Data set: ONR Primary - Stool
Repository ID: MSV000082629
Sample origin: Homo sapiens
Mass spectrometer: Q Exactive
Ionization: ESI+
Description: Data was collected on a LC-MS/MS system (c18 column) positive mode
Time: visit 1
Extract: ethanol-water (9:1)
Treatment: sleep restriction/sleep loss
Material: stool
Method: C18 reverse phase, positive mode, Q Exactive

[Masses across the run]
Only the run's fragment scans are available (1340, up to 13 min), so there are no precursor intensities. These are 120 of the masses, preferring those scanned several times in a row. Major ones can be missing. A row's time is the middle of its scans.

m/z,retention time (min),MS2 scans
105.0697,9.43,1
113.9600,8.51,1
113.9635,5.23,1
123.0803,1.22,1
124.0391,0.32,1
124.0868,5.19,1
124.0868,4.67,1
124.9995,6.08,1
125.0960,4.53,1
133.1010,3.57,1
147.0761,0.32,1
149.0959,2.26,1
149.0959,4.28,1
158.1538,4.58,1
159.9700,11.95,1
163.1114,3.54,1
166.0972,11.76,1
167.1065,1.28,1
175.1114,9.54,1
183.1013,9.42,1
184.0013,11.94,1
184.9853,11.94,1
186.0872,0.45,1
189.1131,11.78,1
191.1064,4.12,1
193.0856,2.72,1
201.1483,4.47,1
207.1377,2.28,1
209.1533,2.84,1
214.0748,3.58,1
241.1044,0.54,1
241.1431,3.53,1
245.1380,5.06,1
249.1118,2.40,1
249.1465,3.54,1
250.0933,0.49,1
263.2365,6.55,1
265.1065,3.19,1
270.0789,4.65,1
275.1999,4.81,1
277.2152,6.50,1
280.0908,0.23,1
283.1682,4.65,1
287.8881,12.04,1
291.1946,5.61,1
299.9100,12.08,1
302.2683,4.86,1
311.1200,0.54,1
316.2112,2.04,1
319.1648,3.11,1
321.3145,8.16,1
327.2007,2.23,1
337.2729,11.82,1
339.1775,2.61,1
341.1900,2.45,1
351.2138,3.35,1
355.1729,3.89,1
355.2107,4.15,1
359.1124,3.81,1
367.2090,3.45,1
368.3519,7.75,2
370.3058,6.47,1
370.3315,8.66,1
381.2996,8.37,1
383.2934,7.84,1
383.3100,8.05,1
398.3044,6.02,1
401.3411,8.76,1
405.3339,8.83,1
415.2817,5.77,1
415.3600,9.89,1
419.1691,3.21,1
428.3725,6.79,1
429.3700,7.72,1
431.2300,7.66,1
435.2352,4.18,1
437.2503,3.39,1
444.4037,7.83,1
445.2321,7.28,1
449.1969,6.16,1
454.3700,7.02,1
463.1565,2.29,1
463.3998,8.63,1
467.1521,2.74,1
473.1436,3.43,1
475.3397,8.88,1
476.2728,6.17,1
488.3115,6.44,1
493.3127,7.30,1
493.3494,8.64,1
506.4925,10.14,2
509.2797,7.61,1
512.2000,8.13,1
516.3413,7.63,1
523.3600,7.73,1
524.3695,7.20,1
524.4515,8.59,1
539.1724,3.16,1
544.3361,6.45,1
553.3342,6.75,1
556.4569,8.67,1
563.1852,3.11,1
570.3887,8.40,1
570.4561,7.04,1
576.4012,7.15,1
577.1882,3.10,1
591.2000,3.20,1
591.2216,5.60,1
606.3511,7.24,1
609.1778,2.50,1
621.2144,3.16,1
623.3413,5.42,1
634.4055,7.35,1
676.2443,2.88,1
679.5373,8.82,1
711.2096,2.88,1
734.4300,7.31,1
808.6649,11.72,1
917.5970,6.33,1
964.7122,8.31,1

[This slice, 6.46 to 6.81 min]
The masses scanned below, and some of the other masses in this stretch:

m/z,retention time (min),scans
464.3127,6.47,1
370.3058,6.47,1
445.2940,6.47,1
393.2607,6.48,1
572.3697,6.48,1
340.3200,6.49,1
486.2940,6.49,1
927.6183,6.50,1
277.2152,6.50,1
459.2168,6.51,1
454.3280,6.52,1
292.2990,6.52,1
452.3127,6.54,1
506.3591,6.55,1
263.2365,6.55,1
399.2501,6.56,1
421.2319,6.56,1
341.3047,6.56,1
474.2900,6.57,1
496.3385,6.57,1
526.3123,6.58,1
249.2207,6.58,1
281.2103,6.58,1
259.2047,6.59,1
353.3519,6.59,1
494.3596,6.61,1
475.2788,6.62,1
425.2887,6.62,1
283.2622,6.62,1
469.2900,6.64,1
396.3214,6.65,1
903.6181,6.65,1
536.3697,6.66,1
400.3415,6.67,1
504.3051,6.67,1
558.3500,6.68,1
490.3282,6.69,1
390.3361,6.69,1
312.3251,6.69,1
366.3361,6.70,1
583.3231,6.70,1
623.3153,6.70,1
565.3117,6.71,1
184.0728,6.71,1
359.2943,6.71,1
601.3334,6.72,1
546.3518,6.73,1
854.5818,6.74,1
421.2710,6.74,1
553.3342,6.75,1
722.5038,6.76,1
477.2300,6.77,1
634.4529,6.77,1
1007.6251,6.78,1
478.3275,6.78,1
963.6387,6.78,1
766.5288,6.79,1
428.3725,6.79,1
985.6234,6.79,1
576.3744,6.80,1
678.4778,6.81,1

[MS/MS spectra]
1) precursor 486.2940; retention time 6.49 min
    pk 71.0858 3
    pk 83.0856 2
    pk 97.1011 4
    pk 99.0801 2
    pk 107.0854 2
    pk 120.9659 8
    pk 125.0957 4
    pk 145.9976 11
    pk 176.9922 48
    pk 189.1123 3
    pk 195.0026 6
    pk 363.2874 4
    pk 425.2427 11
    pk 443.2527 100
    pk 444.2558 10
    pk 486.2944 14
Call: [M+Na]+ of LPE O-18:2, C23H46NO6P. Confidence 0.90.
Peak formulas, by exact mass:
- m/z 97.1011 C7H13+
- m/z 145.9976 C2H6NNaO3P+
- m/z 176.9922 C3H7NaO5P+
- m/z 195.0026 C3H9NaO6P+
- m/z 363.2874 C21H40NaO3+ (C2H6NO3P lost)
- m/z 425.2427 C21H39NaO5P+ (C2H7NO lost)
- m/z 443.2527 C21H41NaO6P+ (C2H5N lost)
- m/z 486.2944 C23H46NNaO6P+ (precursor)

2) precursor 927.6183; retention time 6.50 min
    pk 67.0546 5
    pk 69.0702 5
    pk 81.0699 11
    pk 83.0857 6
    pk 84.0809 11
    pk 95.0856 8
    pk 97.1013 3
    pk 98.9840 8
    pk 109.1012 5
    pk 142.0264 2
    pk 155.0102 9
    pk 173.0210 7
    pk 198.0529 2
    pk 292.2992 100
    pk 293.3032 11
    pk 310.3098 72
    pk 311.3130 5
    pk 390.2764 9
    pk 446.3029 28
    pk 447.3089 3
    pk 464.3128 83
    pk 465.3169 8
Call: Appears at about the same time as scan 1, and the two masses fit one molecule, C23H46NO6P, as [M+Na]+ there and [2M+H]+ here. So this ion is probably C46H93N2O12P2+.
Peak formulas, by exact mass:
- m/z 67.0546 C5H7+
- m/z 69.0702 C5H9+
- m/z 81.0699 C6H9+
- m/z 83.0857 C6H11+
- m/z 84.0809 C5H10N+
- m/z 95.0856 C7H11+
- m/z 98.9840 H4O4P+
- m/z 109.1012 C8H13+
- m/z 155.0102 C3H8O5P+
- m/z 173.0210 C3H10O6P+
- m/z 292.2992 C20H38N+
- m/z 310.3098 C20H40NO+
- m/z 390.2764 C20H41NO4P+
- m/z 446.3029 C23H45NO5P+
- m/z 464.3128 C23H47NO6P+

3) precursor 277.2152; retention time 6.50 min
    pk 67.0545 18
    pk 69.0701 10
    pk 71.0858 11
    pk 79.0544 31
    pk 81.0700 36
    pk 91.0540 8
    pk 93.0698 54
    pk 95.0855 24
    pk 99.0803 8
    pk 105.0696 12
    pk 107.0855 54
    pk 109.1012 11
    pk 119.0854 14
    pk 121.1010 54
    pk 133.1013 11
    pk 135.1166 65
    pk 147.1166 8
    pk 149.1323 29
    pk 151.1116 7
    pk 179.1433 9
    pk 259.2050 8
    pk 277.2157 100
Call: Composition C18H29O2+; not identified further. Confidence 1.00.
Peak formulas, by exact mass:
- m/z 67.0545 C5H7+
- m/z 69.0701 C5H9+
- m/z 71.0858 C5H11+
- m/z 79.0544 C6H7+ (C12H22O2 lost)
- m/z 81.0700 C6H9+ (C12H20O2 lost)
- m/z 91.0540 C7H7+ (C11H22O2 lost)
- m/z 93.0698 C7H9+ (C11H20O2 lost)
- m/z 95.0855 C7H11+ (C11H18O2 lost)
- m/z 99.0803 C6H11O+ (C12H18O lost)
- m/z 105.0696 C8H9+ (C10H20O2 lost)
- m/z 107.0855 C8H11+ (C10H18O2 lost)
- m/z 109.1012 C8H13+ (C10H16O2 lost)
- m/z 119.0854 C9H11+ (C9H18O2 lost)
- m/z 121.1010 C9H13+ (C9H16O2 lost)
- m/z 133.1013 C10H13+ (C8H16O2 lost)
- m/z 135.1166 C10H15+ (C8H14O2 lost)
- m/z 147.1166 C11H15+ (C7H14O2 lost)
- m/z 149.1323 C11H17+ (C7H12O2 lost)
- m/z 151.1116 C10H15O+ (C8H14O lost)
- m/z 179.1433 C12H19O+ (C6H10O lost)
- m/z 259.2050 C18H27O+ (H2O lost)
- m/z 277.2157 C18H29O2+ (precursor)

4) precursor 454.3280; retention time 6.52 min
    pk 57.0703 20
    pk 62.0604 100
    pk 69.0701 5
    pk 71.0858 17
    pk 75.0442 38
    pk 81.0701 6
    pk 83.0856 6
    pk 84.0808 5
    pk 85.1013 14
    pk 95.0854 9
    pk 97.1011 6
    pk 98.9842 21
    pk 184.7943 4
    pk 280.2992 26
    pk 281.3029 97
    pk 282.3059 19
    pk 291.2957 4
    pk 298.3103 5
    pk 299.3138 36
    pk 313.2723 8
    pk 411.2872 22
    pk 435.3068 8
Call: Tentative composition C22H49NO6P+. Confidence 0.74.
Peak formulas, by exact mass:
- m/z 57.0703 C4H9+
- m/z 62.0604 C2H8NO+
- m/z 69.0701 C5H9+
- m/z 71.0858 C5H11+
- m/z 75.0442 C3H7O2+
- m/z 81.0701 C6H9+
- m/z 83.0856 C6H11+
- m/z 84.0808 C5H10N+
- m/z 85.1013 C6H13+
- m/z 95.0854 C7H11+
- m/z 97.1011 C7H13+
- m/z 98.9842 H4O4P+
- m/z 280.2992 C19H38N+
- m/z 298.3103 C19H40NO+ (C3H9O5P lost)
- m/z 313.2723 C19H37O3+
- m/z 411.2872 C20H44O6P+ (C2H5N lost)

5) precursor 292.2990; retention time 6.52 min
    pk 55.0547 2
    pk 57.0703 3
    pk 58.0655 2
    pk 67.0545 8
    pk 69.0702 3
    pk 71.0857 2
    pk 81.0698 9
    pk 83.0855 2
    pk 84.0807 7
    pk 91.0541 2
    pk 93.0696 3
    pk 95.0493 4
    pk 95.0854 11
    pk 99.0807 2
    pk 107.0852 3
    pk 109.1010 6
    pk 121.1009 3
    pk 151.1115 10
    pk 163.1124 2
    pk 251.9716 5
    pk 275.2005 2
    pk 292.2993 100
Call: Tentative composition C20H38N+. Confidence 0.57.
Peak formulas, by exact mass:
- m/z 55.0547 C4H7+
- m/z 57.0703 C4H9+
- m/z 58.0655 C3H8N+
- m/z 67.0545 C5H7+
- m/z 69.0702 C5H9+
- m/z 71.0857 C5H11+
- m/z 81.0698 C6H9+
- m/z 83.0855 C6H11+
- m/z 84.0807 C5H10N+
- m/z 91.0541 C7H7+
- m/z 93.0696 C7H9+ (C13H29N lost)
- m/z 95.0854 C7H11+ (C13H27N lost)
- m/z 107.0852 C8H11+ (C12H27N lost)
- m/z 109.1010 C8H13+ (C12H25N lost)
- m/z 121.1009 C9H13+ (C11H25N lost)
- m/z 292.2993 C20H38N+ (precursor)

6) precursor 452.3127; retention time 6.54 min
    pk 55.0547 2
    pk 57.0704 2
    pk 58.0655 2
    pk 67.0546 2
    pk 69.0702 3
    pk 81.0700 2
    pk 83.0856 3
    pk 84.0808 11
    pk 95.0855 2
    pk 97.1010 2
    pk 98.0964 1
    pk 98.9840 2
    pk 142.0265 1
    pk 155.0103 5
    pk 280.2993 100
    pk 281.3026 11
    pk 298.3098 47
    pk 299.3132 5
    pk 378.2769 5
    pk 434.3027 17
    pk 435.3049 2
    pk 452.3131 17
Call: Tentatively the lipid LPE O-17:1 (C22H46NO6P, [M+H]+). Confidence 0.64.
Peak formulas, by exact mass:
- m/z 84.0808 C5H10N+
- m/z 155.0103 C3H8O5P+
- m/z 280.2993 C19H38N+ (C3H9O6P lost)
- m/z 298.3098 C19H40NO+ (C3H7O5P lost)
- m/z 378.2769 C19H41NO4P+ (C3H6O2 lost)
- m/z 434.3027 C22H45NO5P+ (H2O lost)
- m/z 452.3131 C22H47NO6P+ (precursor)

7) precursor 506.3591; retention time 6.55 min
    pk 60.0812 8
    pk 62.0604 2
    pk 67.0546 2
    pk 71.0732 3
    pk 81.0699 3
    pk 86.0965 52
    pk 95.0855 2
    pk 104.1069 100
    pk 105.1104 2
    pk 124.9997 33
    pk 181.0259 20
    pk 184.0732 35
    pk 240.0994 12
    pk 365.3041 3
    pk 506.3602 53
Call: [M+H]+ of LPC O-18:2, C26H52NO6P. Confidence 0.93.
Peak formulas, by exact mass:
- m/z 60.0812 C3H10N+
- m/z 86.0965 C5H12N+
- m/z 104.1069 C5H14NO+
- m/z 124.9997 C2H6O4P+
- m/z 181.0259 C5H10O5P+
- m/z 184.0732 C5H15NO4P+
- m/z 240.0994 C8H19NO5P+
- m/z 506.3602 C26H53NO6P+ (precursor)

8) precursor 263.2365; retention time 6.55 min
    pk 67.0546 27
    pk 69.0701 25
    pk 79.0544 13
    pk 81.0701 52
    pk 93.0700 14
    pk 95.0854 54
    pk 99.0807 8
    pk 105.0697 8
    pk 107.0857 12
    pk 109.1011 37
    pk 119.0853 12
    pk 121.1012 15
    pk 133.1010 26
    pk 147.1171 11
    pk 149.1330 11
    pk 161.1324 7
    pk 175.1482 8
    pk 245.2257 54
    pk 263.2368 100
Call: Composition C18H31O+; not identified further. Confidence 1.00. Likely class: Fatty Acyls. Possibly formed in the source.
Peak formulas, by exact mass:
- m/z 67.0546 C5H7+ (C13H24O lost)
- m/z 69.0701 C5H9+ (C13H22O lost)
- m/z 79.0544 C6H7+ (C12H24O lost)
- m/z 81.0701 C6H9+ (C12H22O lost)
- m/z 93.0700 C7H9+ (C11H22O lost)
- m/z 95.0854 C7H11+ (C11H20O lost)
- m/z 99.0807 C6H11O+ (C12H20 lost)
- m/z 105.0697 C8H9+ (C10H22O lost)
- m/z 107.0857 C8H11+ (C10H20O lost)
- m/z 109.1011 C8H13+ (C10H18O lost)
- m/z 119.0853 C9H11+ (C9H20O lost)
- m/z 121.1012 C9H13+ (C9H18O lost)
- m/z 133.1010 C10H13+ (C8H18O lost)
- m/z 147.1171 C11H15+ (C7H16O lost)
- m/z 149.1330 C11H17+ (C7H14O lost)
- m/z 161.1324 C12H17+ (C6H14O lost)
- m/z 175.1482 C13H19+ (C5H12O lost)
- m/z 245.2257 C18H29+ (H2O lost)
- m/z 263.2368 C18H31O+ (precursor)

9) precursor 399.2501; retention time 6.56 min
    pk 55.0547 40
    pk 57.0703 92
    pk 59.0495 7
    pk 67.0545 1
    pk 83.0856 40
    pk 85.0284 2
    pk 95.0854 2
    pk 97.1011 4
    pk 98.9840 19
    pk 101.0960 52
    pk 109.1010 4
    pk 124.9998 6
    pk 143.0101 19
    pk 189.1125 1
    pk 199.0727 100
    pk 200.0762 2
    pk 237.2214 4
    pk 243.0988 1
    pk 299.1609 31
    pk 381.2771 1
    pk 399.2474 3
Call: C18H39O7P, seen as [M+H]+; assigned to Tri(butoxyethyl)phosphate, CCCCOCCOP(=O)(OCCOCCCC)OCCOCCCC. Confidence 0.97. Likely class: Organic phosphoric acids and derivatives.
Candidates for C18H39O7P [M+H]+, with the chance of each:
- Tri(butoxyethyl)phosphate, CCCCOCCOP(=O)(OCCOCCCC)OCCOCCCC, p=97%
- not listed, p=3%
Peak formulas, by exact mass:
- m/z 55.0547 C4H7+
- m/z 57.0703 C4H9+ (piece *CCCC)
- m/z 59.0495 C3H7O+
- m/z 83.0856 C6H11+
- m/z 98.9840 H4O4P+
- m/z 101.0960 C6H13O+ (piece *CCOCCCC)
- m/z 124.9998 C2H6O4P+
- m/z 143.0101 C2H8O5P+
- m/z 199.0727 C6H16O5P+
- m/z 299.1609 C12H28O6P+ (piece *OP(=O)(OCCOCCCC)OCCOCCCC)
- m/z 399.2474 C18H40O7P+ (precursor)

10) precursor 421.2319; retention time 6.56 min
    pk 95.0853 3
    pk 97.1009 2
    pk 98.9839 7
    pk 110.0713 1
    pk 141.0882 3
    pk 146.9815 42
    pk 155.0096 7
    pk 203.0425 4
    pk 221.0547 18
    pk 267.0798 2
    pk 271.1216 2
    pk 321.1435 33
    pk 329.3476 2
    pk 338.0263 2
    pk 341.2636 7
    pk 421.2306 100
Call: Elutes with scan 9, and together they fit one molecule, C18H39O7P, as [M+H]+ there and [M+Na]+ here. That would make the ion C18H39NaO7P+.
Candidates for C18H39O7P [M+Na]+, with the chance of each:
- Tri(butoxyethyl)phosphate, CCCCOCCOP(=O)(OCCOCCCC)OCCOCCCC, p=17%
- not listed, p=83%
Peak formulas, by exact mass:
- m/z 95.0853 C7H11+
- m/z 141.0882 C6H14NaO2+
- m/z 146.9815 C2H5NaO4P+
- m/z 221.0547 C6H15NaO5P+
- m/z 321.1435 C12H27NaO6P+ (C6H12O lost)
- m/z 421.2306 C18H39NaO7P+ (precursor)

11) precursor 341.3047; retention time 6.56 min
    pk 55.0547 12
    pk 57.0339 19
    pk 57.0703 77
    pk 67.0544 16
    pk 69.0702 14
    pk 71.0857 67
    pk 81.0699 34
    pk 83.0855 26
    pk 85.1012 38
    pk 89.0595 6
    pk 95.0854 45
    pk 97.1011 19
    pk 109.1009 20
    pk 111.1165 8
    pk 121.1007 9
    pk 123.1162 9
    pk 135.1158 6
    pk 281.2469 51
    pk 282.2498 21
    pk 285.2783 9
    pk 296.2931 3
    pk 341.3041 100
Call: Composition C21H41O3+; not identified further. Confidence 1.00. Likely class: Glycerolipids. Possibly formed in the source.
Peak formulas, by exact mass:
- m/z 55.0547 C4H7+
- m/z 57.0339 C3H5O+
- m/z 57.0703 C4H9+
- m/z 67.0544 C5H7+
- m/z 69.0702 C5H9+
- m/z 71.0857 C5H11+
- m/z 81.0699 C6H9+
- m/z 83.0855 C6H11+
- m/z 85.1012 C6H13+
- m/z 95.0854 C7H11+
- m/z 97.1011 C7H13+
- m/z 109.1009 C8H13+
- m/z 111.1165 C8H15+
- m/z 121.1007 C9H13+
- m/z 123.1162 C9H15+
- m/z 135.1158 C10H15+
- m/z 281.2469 C18H33O2+ (C3H8O lost)
- m/z 285.2783 C18H37O2+ (C3H4O lost)
- m/z 341.3041 C21H41O3+ (precursor)

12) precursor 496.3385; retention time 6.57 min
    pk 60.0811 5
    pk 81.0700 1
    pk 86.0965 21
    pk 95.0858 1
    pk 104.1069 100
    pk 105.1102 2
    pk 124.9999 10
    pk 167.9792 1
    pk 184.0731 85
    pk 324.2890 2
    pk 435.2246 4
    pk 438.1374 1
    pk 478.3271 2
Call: Fragments are those of a lysophosphatidylcholine. Mass fits LPC 16:0, C24H50NO7P, as [M+H]+.
Peak formulas, by exact mass:
- m/z 60.0811 C3H10N+
- m/z 86.0965 C5H12N+
- m/z 104.1069 C5H14NO+
- m/z 124.9999 C2H6O4P+
- m/z 184.0731 C5H15NO4P+

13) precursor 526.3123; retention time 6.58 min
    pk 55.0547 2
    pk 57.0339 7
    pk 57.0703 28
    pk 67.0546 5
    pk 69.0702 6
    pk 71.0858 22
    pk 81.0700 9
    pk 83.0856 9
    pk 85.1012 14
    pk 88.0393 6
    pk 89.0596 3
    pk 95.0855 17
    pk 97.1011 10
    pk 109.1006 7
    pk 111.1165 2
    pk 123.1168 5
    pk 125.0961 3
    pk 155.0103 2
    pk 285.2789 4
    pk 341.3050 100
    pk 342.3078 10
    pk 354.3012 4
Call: Composition C24H49NO9P+; not identified further. Confidence 1.00. Likely class: Glycerophospholipids.
Peak formulas, by exact mass:
- m/z 57.0339 C3H5O+
- m/z 57.0703 C4H9+
- m/z 67.0546 C5H7+
- m/z 69.0702 C5H9+
- m/z 71.0858 C5H11+
- m/z 81.0700 C6H9+
- m/z 83.0856 C6H11+
- m/z 85.1012 C6H13+
- m/z 88.0393 C3H6NO2+
- m/z 95.0855 C7H11+
- m/z 97.1011 C7H13+
- m/z 109.1006 C8H13+
- m/z 123.1168 C9H15+
- m/z 341.3050 C21H41O3+ (C3H8NO6P lost)

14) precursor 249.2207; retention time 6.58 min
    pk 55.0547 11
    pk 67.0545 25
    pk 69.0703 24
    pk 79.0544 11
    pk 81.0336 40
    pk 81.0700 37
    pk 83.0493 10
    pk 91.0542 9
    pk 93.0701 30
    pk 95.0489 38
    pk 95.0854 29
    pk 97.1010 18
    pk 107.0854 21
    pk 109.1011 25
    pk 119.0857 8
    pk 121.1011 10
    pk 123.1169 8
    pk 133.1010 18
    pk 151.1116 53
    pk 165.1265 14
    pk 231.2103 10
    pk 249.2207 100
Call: Composition C17H29O+; not identified further. Confidence 1.00.
Peak formulas, by exact mass:
- m/z 55.0547 C4H7+ (C13H22O lost)
- m/z 67.0545 C5H7+ (C12H22O lost)
- m/z 69.0703 C5H9+ (C12H20O lost)
- m/z 79.0544 C6H7+ (C11H22O lost)
- m/z 81.0336 C5H5O+ (C12H24 lost)
- m/z 81.0700 C6H9+ (C11H20O lost)
- m/z 83.0493 C5H7O+ (C12H22 lost)
- m/z 91.0542 C7H7+ (C10H22O lost)
- m/z 93.0701 C7H9+ (C10H20O lost)
- m/z 95.0489 C6H7O+ (C11H22 lost)
- m/z 95.0854 C7H11+ (C10H18O lost)
- m/z 97.1010 C7H13+ (C10H16O lost)
- m/z 107.0854 C8H11+ (C9H18O lost)
- m/z 109.1011 C8H13+ (C9H16O lost)
- m/z 119.0857 C9H11+ (C8H18O lost)
- m/z 121.1011 C9H13+ (C8H16O lost)
- m/z 123.1169 C9H15+ (C8H14O lost)
- m/z 133.1010 C10H13+ (C7H16O lost)
- m/z 151.1116 C10H15O+ (C7H14 lost)
- m/z 165.1265 C11H17O+ (C6H12 lost)
- m/z 231.2103 C17H27+ (H2O lost)
- m/z 249.2207 C17H29O+ (precursor)

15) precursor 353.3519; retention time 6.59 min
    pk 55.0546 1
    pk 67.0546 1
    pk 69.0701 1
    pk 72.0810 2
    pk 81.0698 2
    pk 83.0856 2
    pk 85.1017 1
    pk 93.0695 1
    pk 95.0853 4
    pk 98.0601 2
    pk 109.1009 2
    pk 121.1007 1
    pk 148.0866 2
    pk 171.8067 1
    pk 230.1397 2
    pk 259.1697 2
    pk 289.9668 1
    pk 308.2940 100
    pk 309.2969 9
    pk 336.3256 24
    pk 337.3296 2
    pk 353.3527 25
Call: Likely formula C22H44N2O ([M+H]+, ion C22H45N2O+). Confidence 0.95.
Candidates for C22H44N2O [M+H]+, with the chance of each:
- N-[2-(dimethylamino)ethyl]octadec-9-enamide, CCCCCCCCC=CCCCCCCCC(=O)NCCN(C)C, p=10%
- not listed, p=90%
Peak formulas, by exact mass:
- m/z 308.2940 C20H38NO+ (C2H7N lost)
- m/z 336.3256 C22H42NO+ (NH3 lost)
- m/z 353.3527 C22H45N2O+ (precursor)

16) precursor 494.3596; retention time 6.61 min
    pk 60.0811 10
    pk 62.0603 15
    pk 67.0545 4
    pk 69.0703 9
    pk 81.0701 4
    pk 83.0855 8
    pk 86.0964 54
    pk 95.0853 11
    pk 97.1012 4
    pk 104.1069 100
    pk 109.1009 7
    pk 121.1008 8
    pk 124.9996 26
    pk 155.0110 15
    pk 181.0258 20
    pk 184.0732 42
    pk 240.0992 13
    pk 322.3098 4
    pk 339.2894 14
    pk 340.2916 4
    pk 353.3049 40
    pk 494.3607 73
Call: Probably LPC O-17:1, C25H52NO6P, as [M+H]+. Confidence 0.79.
Peak formulas, by exact mass:
- m/z 60.0811 C3H10N+
- m/z 62.0603 C2H8NO+
- m/z 67.0545 C5H7+
- m/z 69.0703 C5H9+
- m/z 81.0701 C6H9+
- m/z 83.0855 C6H11+
- m/z 86.0964 C5H12N+
- m/z 95.0853 C7H11+
- m/z 97.1012 C7H13+
- m/z 104.1069 C5H14NO+
- m/z 109.1009 C8H13+
- m/z 121.1008 C9H13+
- m/z 124.9996 C2H6O4P+
- m/z 155.0110 C3H8O5P+
- m/z 181.0258 C5H10O5P+
- m/z 184.0732 C5H15NO4P+
- m/z 240.0992 C8H19NO5P+
- m/z 339.2894 C21H39O3+
- m/z 353.3049 C22H41O3+
- m/z 494.3607 C25H53NO6P+ (precursor)

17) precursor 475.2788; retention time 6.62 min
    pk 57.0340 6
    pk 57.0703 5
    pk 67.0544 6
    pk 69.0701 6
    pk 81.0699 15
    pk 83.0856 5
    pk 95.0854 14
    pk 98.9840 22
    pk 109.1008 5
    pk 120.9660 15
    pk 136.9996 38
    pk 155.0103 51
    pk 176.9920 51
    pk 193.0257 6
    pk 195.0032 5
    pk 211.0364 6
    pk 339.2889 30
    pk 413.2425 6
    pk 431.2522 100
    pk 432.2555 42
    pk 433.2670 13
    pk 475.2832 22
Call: Tentative composition C22H45NaO7P+. Confidence 0.71.
Peak formulas, by exact mass:
- m/z 57.0340 C3H5O+
- m/z 57.0703 C4H9+
- m/z 67.0544 C5H7+
- m/z 69.0701 C5H9+
- m/z 81.0699 C6H9+
- m/z 83.0856 C6H11+
- m/z 95.0854 C7H11+
- m/z 109.1008 C8H13+
- m/z 176.9920 C3H7NaO5P+
- m/z 195.0032 C3H9NaO6P+
- m/z 339.2889 C21H39O3+
- m/z 413.2425 C20H39NaO5P+ (C2H6O2 lost)
- m/z 431.2522 C20H41NaO6P+ (C2H4O lost)
- m/z 433.2670 C20H43NaO6P+ (C2H2O lost)
- m/z 475.2832 C22H45NaO7P+ (precursor)

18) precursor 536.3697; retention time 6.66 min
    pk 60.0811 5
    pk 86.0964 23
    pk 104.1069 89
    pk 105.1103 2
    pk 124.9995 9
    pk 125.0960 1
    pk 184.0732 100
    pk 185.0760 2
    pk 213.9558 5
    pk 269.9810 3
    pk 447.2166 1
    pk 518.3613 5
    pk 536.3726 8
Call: [M+H]+ of LPC 19:1, C27H54NO7P (rule-based lipid annotation). The chain is known only by its carbons and double bonds.
Peak formulas, by exact mass:
- m/z 60.0811 C3H10N+
- m/z 86.0964 C5H12N+
- m/z 104.1069 C5H14NO+
- m/z 124.9995 C2H6O4P+
- m/z 184.0732 C5H15NO4P+
- m/z 518.3613 C27H53NO6P+ (H2O lost)
- m/z 536.3726 C27H55NO7P+ (precursor)

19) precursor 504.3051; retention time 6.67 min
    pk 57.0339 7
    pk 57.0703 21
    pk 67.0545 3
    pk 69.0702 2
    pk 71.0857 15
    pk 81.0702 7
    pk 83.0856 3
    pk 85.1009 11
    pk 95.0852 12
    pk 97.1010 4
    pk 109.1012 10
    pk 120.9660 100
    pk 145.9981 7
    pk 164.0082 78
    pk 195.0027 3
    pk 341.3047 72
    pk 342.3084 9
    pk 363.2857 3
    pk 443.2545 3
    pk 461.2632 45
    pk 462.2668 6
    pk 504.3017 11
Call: Composition C23H48NNaO7P+; not identified further. Confidence 1.00. Likely class: Glycerophospholipids.
Peak formulas, by exact mass:
- m/z 57.0339 C3H5O+
- m/z 57.0703 C4H9+
- m/z 71.0857 C5H11+
- m/z 81.0702 C6H9+
- m/z 85.1009 C6H13+
- m/z 95.0852 C7H11+
- m/z 109.1012 C8H13+
- m/z 145.9981 C2H6NNaO3P+
- m/z 164.0082 C2H8NNaO4P+
- m/z 341.3047 C21H41O3+ (C2H7NNaO4P lost)
- m/z 461.2632 C21H43NaO7P+ (C2H5N lost)
- m/z 504.3017 C23H48NNaO7P+ (precursor)

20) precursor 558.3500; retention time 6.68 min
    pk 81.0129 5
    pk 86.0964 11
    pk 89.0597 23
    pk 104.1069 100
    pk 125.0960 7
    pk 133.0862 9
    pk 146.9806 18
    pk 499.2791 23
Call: Appears at about the same time as scan 18, and together they fit one molecule, C27H54NO7P, as [M+H]+ there and [M+Na]+ here. Tentatively the lipid LPC 19:1 (C27H54NO7P, [M+Na]+). Confidence 0.93.
Peak formulas, by exact mass:
- m/z 86.0964 C5H12N+
- m/z 104.1069 C5H14NO+
- m/z 125.0960 C8H13O+
- m/z 499.2791 C24H45NaO7P+ (C3H9N lost)

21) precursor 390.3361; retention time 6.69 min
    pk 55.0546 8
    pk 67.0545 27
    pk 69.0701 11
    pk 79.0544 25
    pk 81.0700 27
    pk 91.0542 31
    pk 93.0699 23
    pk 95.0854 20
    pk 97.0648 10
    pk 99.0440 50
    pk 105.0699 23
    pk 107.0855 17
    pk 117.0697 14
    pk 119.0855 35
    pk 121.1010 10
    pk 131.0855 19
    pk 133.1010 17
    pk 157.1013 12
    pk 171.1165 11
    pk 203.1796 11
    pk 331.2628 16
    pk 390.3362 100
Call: Probably FA 20:4 ester of choline, C25H44NO2, as [M]+. Confidence 0.72.
Peak formulas, by exact mass:
- m/z 55.0546 C4H7+
- m/z 67.0545 C5H7+
- m/z 69.0701 C5H9+
- m/z 79.0544 C6H7+
- m/z 81.0700 C6H9+
- m/z 91.0542 C7H7+
- m/z 93.0699 C7H9+
- m/z 95.0854 C7H11+
- m/z 97.0648 C6H9O+
- m/z 99.0440 C5H7O2+
- m/z 105.0699 C8H9+
- m/z 107.0855 C8H11+
- m/z 117.0697 C9H9+
- m/z 119.0855 C9H11+
- m/z 121.1010 C9H13+
- m/z 131.0855 C10H11+
- m/z 133.1010 C10H13+
- m/z 157.1013 C12H13+
- m/z 171.1165 C13H15+
- m/z 203.1796 C15H23+ (C10H21NO2 lost)
- m/z 331.2628 C22H35O2+ (C3H9N lost)
- m/z 390.3362 C25H44NO2+ (precursor)

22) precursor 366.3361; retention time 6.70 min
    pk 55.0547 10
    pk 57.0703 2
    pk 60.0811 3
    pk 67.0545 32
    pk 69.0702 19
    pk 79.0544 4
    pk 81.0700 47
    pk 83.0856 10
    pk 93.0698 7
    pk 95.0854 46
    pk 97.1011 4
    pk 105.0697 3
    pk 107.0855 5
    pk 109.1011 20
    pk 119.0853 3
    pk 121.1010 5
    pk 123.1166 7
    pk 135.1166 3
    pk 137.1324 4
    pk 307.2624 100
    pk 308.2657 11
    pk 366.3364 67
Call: Tentatively the lipid FA 18:2 ester of choline (C23H44NO2, [M]+). Confidence 0.65.
Peak formulas, by exact mass:
- m/z 55.0547 C4H7+
- m/z 67.0545 C5H7+
- m/z 69.0702 C5H9+
- m/z 79.0544 C6H7+
- m/z 81.0700 C6H9+
- m/z 83.0856 C6H11+
- m/z 93.0698 C7H9+
- m/z 95.0854 C7H11+
- m/z 97.1011 C7H13+
- m/z 107.0855 C8H11+
- m/z 109.1011 C8H13+
- m/z 121.1010 C9H13+
- m/z 123.1166 C9H15+
- m/z 307.2624 C20H35O2+ (C3H9N lost)
- m/z 366.3364 C23H44NO2+ (precursor)

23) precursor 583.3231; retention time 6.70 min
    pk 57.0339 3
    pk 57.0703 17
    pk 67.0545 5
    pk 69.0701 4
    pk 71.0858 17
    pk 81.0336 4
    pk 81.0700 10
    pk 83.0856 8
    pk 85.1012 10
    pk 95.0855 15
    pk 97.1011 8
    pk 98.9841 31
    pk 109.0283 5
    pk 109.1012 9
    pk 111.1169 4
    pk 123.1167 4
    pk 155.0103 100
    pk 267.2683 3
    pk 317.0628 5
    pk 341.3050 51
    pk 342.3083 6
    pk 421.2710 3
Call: Probably LPI 18:0, C27H53O12P, as [M+H-H2O]+. Confidence 0.81.
Peak formulas, by exact mass:
- m/z 57.0703 C4H9+
- m/z 67.0545 C5H7+
- m/z 69.0701 C5H9+
- m/z 71.0858 C5H11+
- m/z 81.0336 C5H5O+
- m/z 81.0700 C6H9+
- m/z 83.0856 C6H11+
- m/z 85.1012 C6H13+
- m/z 95.0855 C7H11+
- m/z 97.1011 C7H13+
- m/z 98.9841 H4O4P+
- m/z 109.0283 C6H5O2+
- m/z 109.1012 C8H13+
- m/z 155.0103 C3H8O5P+
- m/z 317.0628 C9H18O10P+
- m/z 341.3050 C21H41O3+

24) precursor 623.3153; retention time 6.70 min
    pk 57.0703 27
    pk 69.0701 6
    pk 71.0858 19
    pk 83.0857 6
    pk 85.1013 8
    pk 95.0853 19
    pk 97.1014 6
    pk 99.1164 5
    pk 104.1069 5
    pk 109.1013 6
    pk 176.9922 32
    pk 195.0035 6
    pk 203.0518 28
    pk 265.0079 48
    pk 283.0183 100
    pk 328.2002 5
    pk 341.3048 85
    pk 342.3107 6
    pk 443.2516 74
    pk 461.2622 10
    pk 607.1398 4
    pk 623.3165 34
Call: Probably LPI 18:0, C27H53O12P, as [M+Na]+. Confidence 0.76.
Peak formulas, by exact mass:
- m/z 57.0703 C4H9+
- m/z 69.0701 C5H9+
- m/z 71.0858 C5H11+
- m/z 83.0857 C6H11+
- m/z 85.1013 C6H13+
- m/z 95.0853 C7H11+
- m/z 97.1014 C7H13+
- m/z 99.1164 C7H15+
- m/z 109.1013 C8H13+
- m/z 176.9922 C3H7NaO5P+
- m/z 195.0035 C3H9NaO6P+
- m/z 203.0518 C6H12NaO6+
- m/z 265.0079 C6H11NaO8P+
- m/z 283.0183 C6H13NaO9P+
- m/z 341.3048 C21H41O3+
- m/z 443.2516 C21H41NaO6P+ (C6H12O6 lost)
- m/z 461.2622 C21H43NaO7P+ (C6H10O5 lost)
- m/z 623.3165 C27H53NaO12P+ (precursor)

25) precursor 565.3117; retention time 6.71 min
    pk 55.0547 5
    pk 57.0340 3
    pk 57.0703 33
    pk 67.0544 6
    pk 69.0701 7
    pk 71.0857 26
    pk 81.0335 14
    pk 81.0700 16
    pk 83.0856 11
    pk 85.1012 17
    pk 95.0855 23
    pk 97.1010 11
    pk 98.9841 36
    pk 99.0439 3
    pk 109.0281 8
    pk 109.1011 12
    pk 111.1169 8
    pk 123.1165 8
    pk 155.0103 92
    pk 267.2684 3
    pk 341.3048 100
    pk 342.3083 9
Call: Elutes with scan 23, and the two masses fit one molecule, C27H53O12P, as [M+H-H2O]+ there and [M+H-2H2O]+ here. Probably LPI 18:0, C27H53O12P, as [M+H-2H2O]+. Confidence 0.73.
Peak formulas, by exact mass:
- m/z 55.0547 C4H7+
- m/z 57.0703 C4H9+
- m/z 67.0544 C5H7+
- m/z 69.0701 C5H9+
- m/z 71.0857 C5H11+
- m/z 81.0335 C5H5O+
- m/z 81.0700 C6H9+
- m/z 83.0856 C6H11+
- m/z 85.1012 C6H13+
- m/z 95.0855 C7H11+
- m/z 97.1010 C7H13+
- m/z 98.9841 H4O4P+
- m/z 109.0281 C6H5O2+
- m/z 109.1011 C8H13+
- m/z 111.1169 C8H15+
- m/z 123.1165 C9H15+
- m/z 155.0103 C3H8O5P+
- m/z 341.3048 C21H41O3+

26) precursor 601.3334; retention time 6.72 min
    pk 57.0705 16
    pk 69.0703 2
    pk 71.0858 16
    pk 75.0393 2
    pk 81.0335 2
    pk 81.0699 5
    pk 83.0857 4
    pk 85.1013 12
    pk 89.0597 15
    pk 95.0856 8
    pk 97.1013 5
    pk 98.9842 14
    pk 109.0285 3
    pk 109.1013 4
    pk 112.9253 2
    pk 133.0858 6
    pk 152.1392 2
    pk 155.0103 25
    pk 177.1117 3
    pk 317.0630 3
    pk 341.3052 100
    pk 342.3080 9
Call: Elutes with scan 23, and together they fit one molecule, C27H53O12P, as [M+H-H2O]+ there and [M+H]+ here. Probably LPI 18:0, C27H53O12P, as [M+H]+. Confidence 0.72.
Peak formulas, by exact mass:
- m/z 57.0705 C4H9+
- m/z 71.0858 C5H11+
- m/z 81.0699 C6H9+
- m/z 85.1013 C6H13+
- m/z 89.0597 C4H9O2+
- m/z 95.0856 C7H11+
- m/z 97.1013 C7H13+
- m/z 98.9842 H4O4P+
- m/z 133.0858 C6H13O3+
- m/z 155.0103 C3H8O5P+
- m/z 341.3052 C21H41O3+

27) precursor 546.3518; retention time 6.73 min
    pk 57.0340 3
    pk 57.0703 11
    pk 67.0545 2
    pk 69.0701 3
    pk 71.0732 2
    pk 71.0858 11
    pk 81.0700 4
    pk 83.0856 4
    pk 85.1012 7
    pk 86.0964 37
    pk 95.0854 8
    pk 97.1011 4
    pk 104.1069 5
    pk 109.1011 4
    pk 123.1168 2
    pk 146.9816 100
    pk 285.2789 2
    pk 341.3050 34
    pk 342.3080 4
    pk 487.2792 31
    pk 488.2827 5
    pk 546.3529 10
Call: Likely formula C26H54NO7P ([M+Na]+, ion C26H54NNaO7P+). Confidence 1.00. Likely class: Glycerophospholipids.
Peak formulas, by exact mass:
- m/z 57.0703 C4H9+
- m/z 71.0858 C5H11+
- m/z 81.0700 C6H9+
- m/z 85.1012 C6H13+
- m/z 86.0964 C5H12N+
- m/z 95.0854 C7H11+
- m/z 104.1069 C5H14NO+
- m/z 109.1011 C8H13+
- m/z 146.9816 C2H5NaO4P+
- m/z 341.3050 C21H41O3+
- m/z 487.2792 C23H45NaO7P+ (C3H9N lost)
- m/z 546.3529 C26H54NNaO7P+ (precursor)

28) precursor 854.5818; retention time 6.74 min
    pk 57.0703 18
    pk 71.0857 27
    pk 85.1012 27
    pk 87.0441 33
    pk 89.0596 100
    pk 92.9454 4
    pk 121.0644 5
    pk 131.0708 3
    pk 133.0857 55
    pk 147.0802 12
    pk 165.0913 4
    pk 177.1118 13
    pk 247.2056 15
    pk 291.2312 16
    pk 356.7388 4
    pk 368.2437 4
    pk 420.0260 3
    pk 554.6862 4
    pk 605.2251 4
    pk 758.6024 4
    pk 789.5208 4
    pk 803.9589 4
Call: Tentatively CCCCCCCCCc1ccc(OCCOCCOCCOCCOCCOCCOCCOCCOCCOCCOCCOCCOCCOCCO)cc1 or a related isomer (C43H80O15, [M+NH4]+). Confidence 0.52.
Candidates for C43H80O15 [M+NH4]+, with the chance of each:
- CCCCCCCCCc1ccc(OCCOCCOCCOCCOCCOCCOCCOCCOCCOCCOCCOCCOCCOCCO)cc1, p=33%
- CCC(C)CCC(CC)c1ccc(OCCOCCOCCOCCOCCOCCOCCOCCOCCOCCOCCOCCOCCOCCO)cc1, p=6%
- CCCCCCC(C)(C)c1ccc(OCCOCCOCCOCCOCCOCCOCCOCCOCCOCCOCCOCCOCCOCCO)cc1, p=4%
- not listed, p=57%
Peak formulas, by exact mass:
- m/z 57.0703 C4H9+
- m/z 71.0857 C5H11+
- m/z 85.1012 C6H13+
- m/z 87.0441 C4H7O2+
- m/z 89.0596 C4H9O2+
- m/z 121.0644 C8H9O+
- m/z 133.0857 C6H13O3+
- m/z 147.0802 C10H11O+
- m/z 165.0913 C10H13O2+
- m/z 177.1118 C8H17O4+
- m/z 247.2056 C17H27O+
- m/z 291.2312 C19H31O2+

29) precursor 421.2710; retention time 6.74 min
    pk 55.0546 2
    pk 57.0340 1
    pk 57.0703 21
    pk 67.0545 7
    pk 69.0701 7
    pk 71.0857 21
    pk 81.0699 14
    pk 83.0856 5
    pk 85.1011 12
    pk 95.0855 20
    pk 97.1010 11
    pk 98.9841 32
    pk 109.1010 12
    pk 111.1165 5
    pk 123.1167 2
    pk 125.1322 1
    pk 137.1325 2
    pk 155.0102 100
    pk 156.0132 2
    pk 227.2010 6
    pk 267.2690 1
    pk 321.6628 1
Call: Tentative composition C23H42KO4+. This ion alone may not settle the call. Confidence 0.82.
Peak formulas, by exact mass:
- m/z 57.0703 C4H9+
- m/z 67.0545 C5H7+
- m/z 69.0701 C5H9+
- m/z 71.0857 C5H11+
- m/z 81.0699 C6H9+
- m/z 83.0856 C6H11+
- m/z 85.1011 C6H13+
- m/z 95.0855 C7H11+
- m/z 97.1010 C7H13+
- m/z 98.9841 C2H4KO2+
- m/z 109.1010 C8H13+
- m/z 111.1165 C8H15+
- m/z 155.0102 C5H8KO3+
- m/z 227.2010 C14H27O2+ (C9H15KO2 lost)

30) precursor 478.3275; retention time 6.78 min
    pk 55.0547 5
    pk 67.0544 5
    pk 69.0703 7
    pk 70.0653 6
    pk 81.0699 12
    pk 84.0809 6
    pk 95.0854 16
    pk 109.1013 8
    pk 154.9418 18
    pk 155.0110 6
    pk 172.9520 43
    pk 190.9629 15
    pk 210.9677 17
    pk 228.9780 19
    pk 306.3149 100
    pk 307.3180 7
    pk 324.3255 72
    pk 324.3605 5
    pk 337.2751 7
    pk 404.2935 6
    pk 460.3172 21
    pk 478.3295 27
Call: Neutral losses: H2O to 460.3172. Low-mass fragments fit 109.1013 C8H13+, 95.0854 C7H11+, 84.0809 C5H10N+, 81.0699 C6H9+, 70.0653 C4H8N+, 69.0703 C5H9+. No confident formula. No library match.

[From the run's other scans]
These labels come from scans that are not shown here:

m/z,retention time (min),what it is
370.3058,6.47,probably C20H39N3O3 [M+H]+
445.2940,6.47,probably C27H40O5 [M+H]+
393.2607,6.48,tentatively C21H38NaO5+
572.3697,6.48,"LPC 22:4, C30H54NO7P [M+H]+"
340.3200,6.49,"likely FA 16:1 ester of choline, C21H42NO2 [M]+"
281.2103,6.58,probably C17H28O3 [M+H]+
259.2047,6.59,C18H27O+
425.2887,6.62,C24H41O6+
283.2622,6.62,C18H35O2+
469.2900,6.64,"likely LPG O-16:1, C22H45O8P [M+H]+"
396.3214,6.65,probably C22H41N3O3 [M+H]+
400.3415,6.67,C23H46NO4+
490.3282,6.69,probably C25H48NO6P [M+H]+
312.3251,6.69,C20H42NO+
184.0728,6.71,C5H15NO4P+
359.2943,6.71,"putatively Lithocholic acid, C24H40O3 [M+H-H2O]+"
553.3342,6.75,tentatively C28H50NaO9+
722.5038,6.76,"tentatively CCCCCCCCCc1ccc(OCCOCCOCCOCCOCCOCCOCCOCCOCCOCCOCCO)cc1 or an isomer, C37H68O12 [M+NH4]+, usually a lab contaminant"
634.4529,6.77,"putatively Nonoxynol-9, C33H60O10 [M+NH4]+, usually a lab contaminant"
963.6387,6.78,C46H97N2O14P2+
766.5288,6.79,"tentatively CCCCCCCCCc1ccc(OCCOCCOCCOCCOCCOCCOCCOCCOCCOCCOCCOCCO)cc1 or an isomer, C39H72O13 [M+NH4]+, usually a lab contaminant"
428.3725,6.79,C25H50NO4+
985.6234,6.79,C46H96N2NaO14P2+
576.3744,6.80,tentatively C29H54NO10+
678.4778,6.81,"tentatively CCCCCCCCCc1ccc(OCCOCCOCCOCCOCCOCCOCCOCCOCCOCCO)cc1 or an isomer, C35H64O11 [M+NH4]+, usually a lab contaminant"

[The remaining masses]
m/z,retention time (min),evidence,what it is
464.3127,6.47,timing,probably [M+H]+ of the molecule that gives 486.2940 (LPE O-18:2)
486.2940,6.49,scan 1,"LPE O-18:2, C23H46NO6P [M+Na]+"
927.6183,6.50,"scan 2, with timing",probably [2M+H]+ of the molecule that gives 486.2940 (LPE O-18:2)
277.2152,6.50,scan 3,C18H29O2+
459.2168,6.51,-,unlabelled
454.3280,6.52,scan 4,tentatively C22H49NO6P+
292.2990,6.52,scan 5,tentatively C20H38N+
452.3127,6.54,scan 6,"tentatively LPE O-17:1, C22H46NO6P [M+H]+"
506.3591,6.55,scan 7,"LPC O-18:2, C26H52NO6P [M+H]+"
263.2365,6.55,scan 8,C18H31O+
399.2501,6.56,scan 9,"Tri(butoxyethyl)phosphate, C18H39O7P [M+H]+, usually a lab contaminant"
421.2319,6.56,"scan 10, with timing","probably [M+Na]+ of the molecule that gives 399.2501 (Tri(butoxyethyl)phosphate), usually a lab contaminant"
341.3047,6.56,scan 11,C21H41O3+
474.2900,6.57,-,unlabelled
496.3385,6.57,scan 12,"LPC 16:0, C24H50NO7P [M+H]+"
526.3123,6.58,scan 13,C24H49NO9P+
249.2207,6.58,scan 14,C17H29O+
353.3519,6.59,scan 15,probably C22H44N2O [M+H]+
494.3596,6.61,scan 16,"likely LPC O-17:1, C25H52NO6P [M+H]+"
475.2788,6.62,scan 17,tentatively C22H45NaO7P+
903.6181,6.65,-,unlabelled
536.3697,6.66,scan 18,"LPC 19:1, C27H54NO7P [M+H]+"
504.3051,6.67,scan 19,C23H48NNaO7P+
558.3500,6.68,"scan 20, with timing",probably [M+Na]+ of the molecule that gives 536.3697 (LPC 19:1)
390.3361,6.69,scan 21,"likely FA 20:4 ester of choline, C25H44NO2 [M]+"
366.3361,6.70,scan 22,"tentatively FA 18:2 ester of choline, C23H44NO2 [M]+"
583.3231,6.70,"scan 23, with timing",probably [M+H-H2O]+ of the molecule that gives 601.3334 (likely LPI 18:0)
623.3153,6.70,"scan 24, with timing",probably [M+Na]+ of the molecule that gives 601.3334 (likely LPI 18:0)
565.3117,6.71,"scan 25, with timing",probably [M+H-2H2O]+ of the molecule that gives 601.3334 (likely LPI 18:0)
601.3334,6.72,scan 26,"likely LPI 18:0, C27H53O12P [M+H]+"
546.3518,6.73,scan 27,probably C26H54NO7P [M+Na]+
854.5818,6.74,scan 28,"tentatively CCCCCCCCCc1ccc(OCCOCCOCCOCCOCCOCCOCCOCCOCCOCCOCCOCCOCCOCCO)cc1 or an isomer, C43H80O15 [M+NH4]+, usually a lab contaminant"
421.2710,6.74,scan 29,tentatively C23H42KO4+
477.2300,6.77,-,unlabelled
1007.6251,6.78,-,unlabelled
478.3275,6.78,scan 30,unlabelled

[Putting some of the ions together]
- At 6.49 min, 3 masses probably come from one molecule, LPE O-18:2 (C23H46NO6P): 486.2940 [M+Na]+, 464.3127 [M+H]+ and 927.6183 [2M+H]+.
- At 6.56 min, 2 masses probably come from one molecule, Tri(butoxyethyl)phosphate (C18H39O7P), usually a lab contaminant: 399.2501 [M+H]+ and 421.2319 [M+Na]+.
- At 6.66 min, 2 masses probably come from one molecule, LPC 19:1 (C27H54NO7P): 536.3697 [M+H]+ and 558.3500 [M+Na]+.
- At 6.72 min, 4 masses probably come from one molecule, likely LPI 18:0 (C27H53O12P): 601.3334 [M+H]+, 623.3153 [M+Na]+, 583.3231 [M+H-H2O]+ and 565.3117 [M+H-2H2O]+.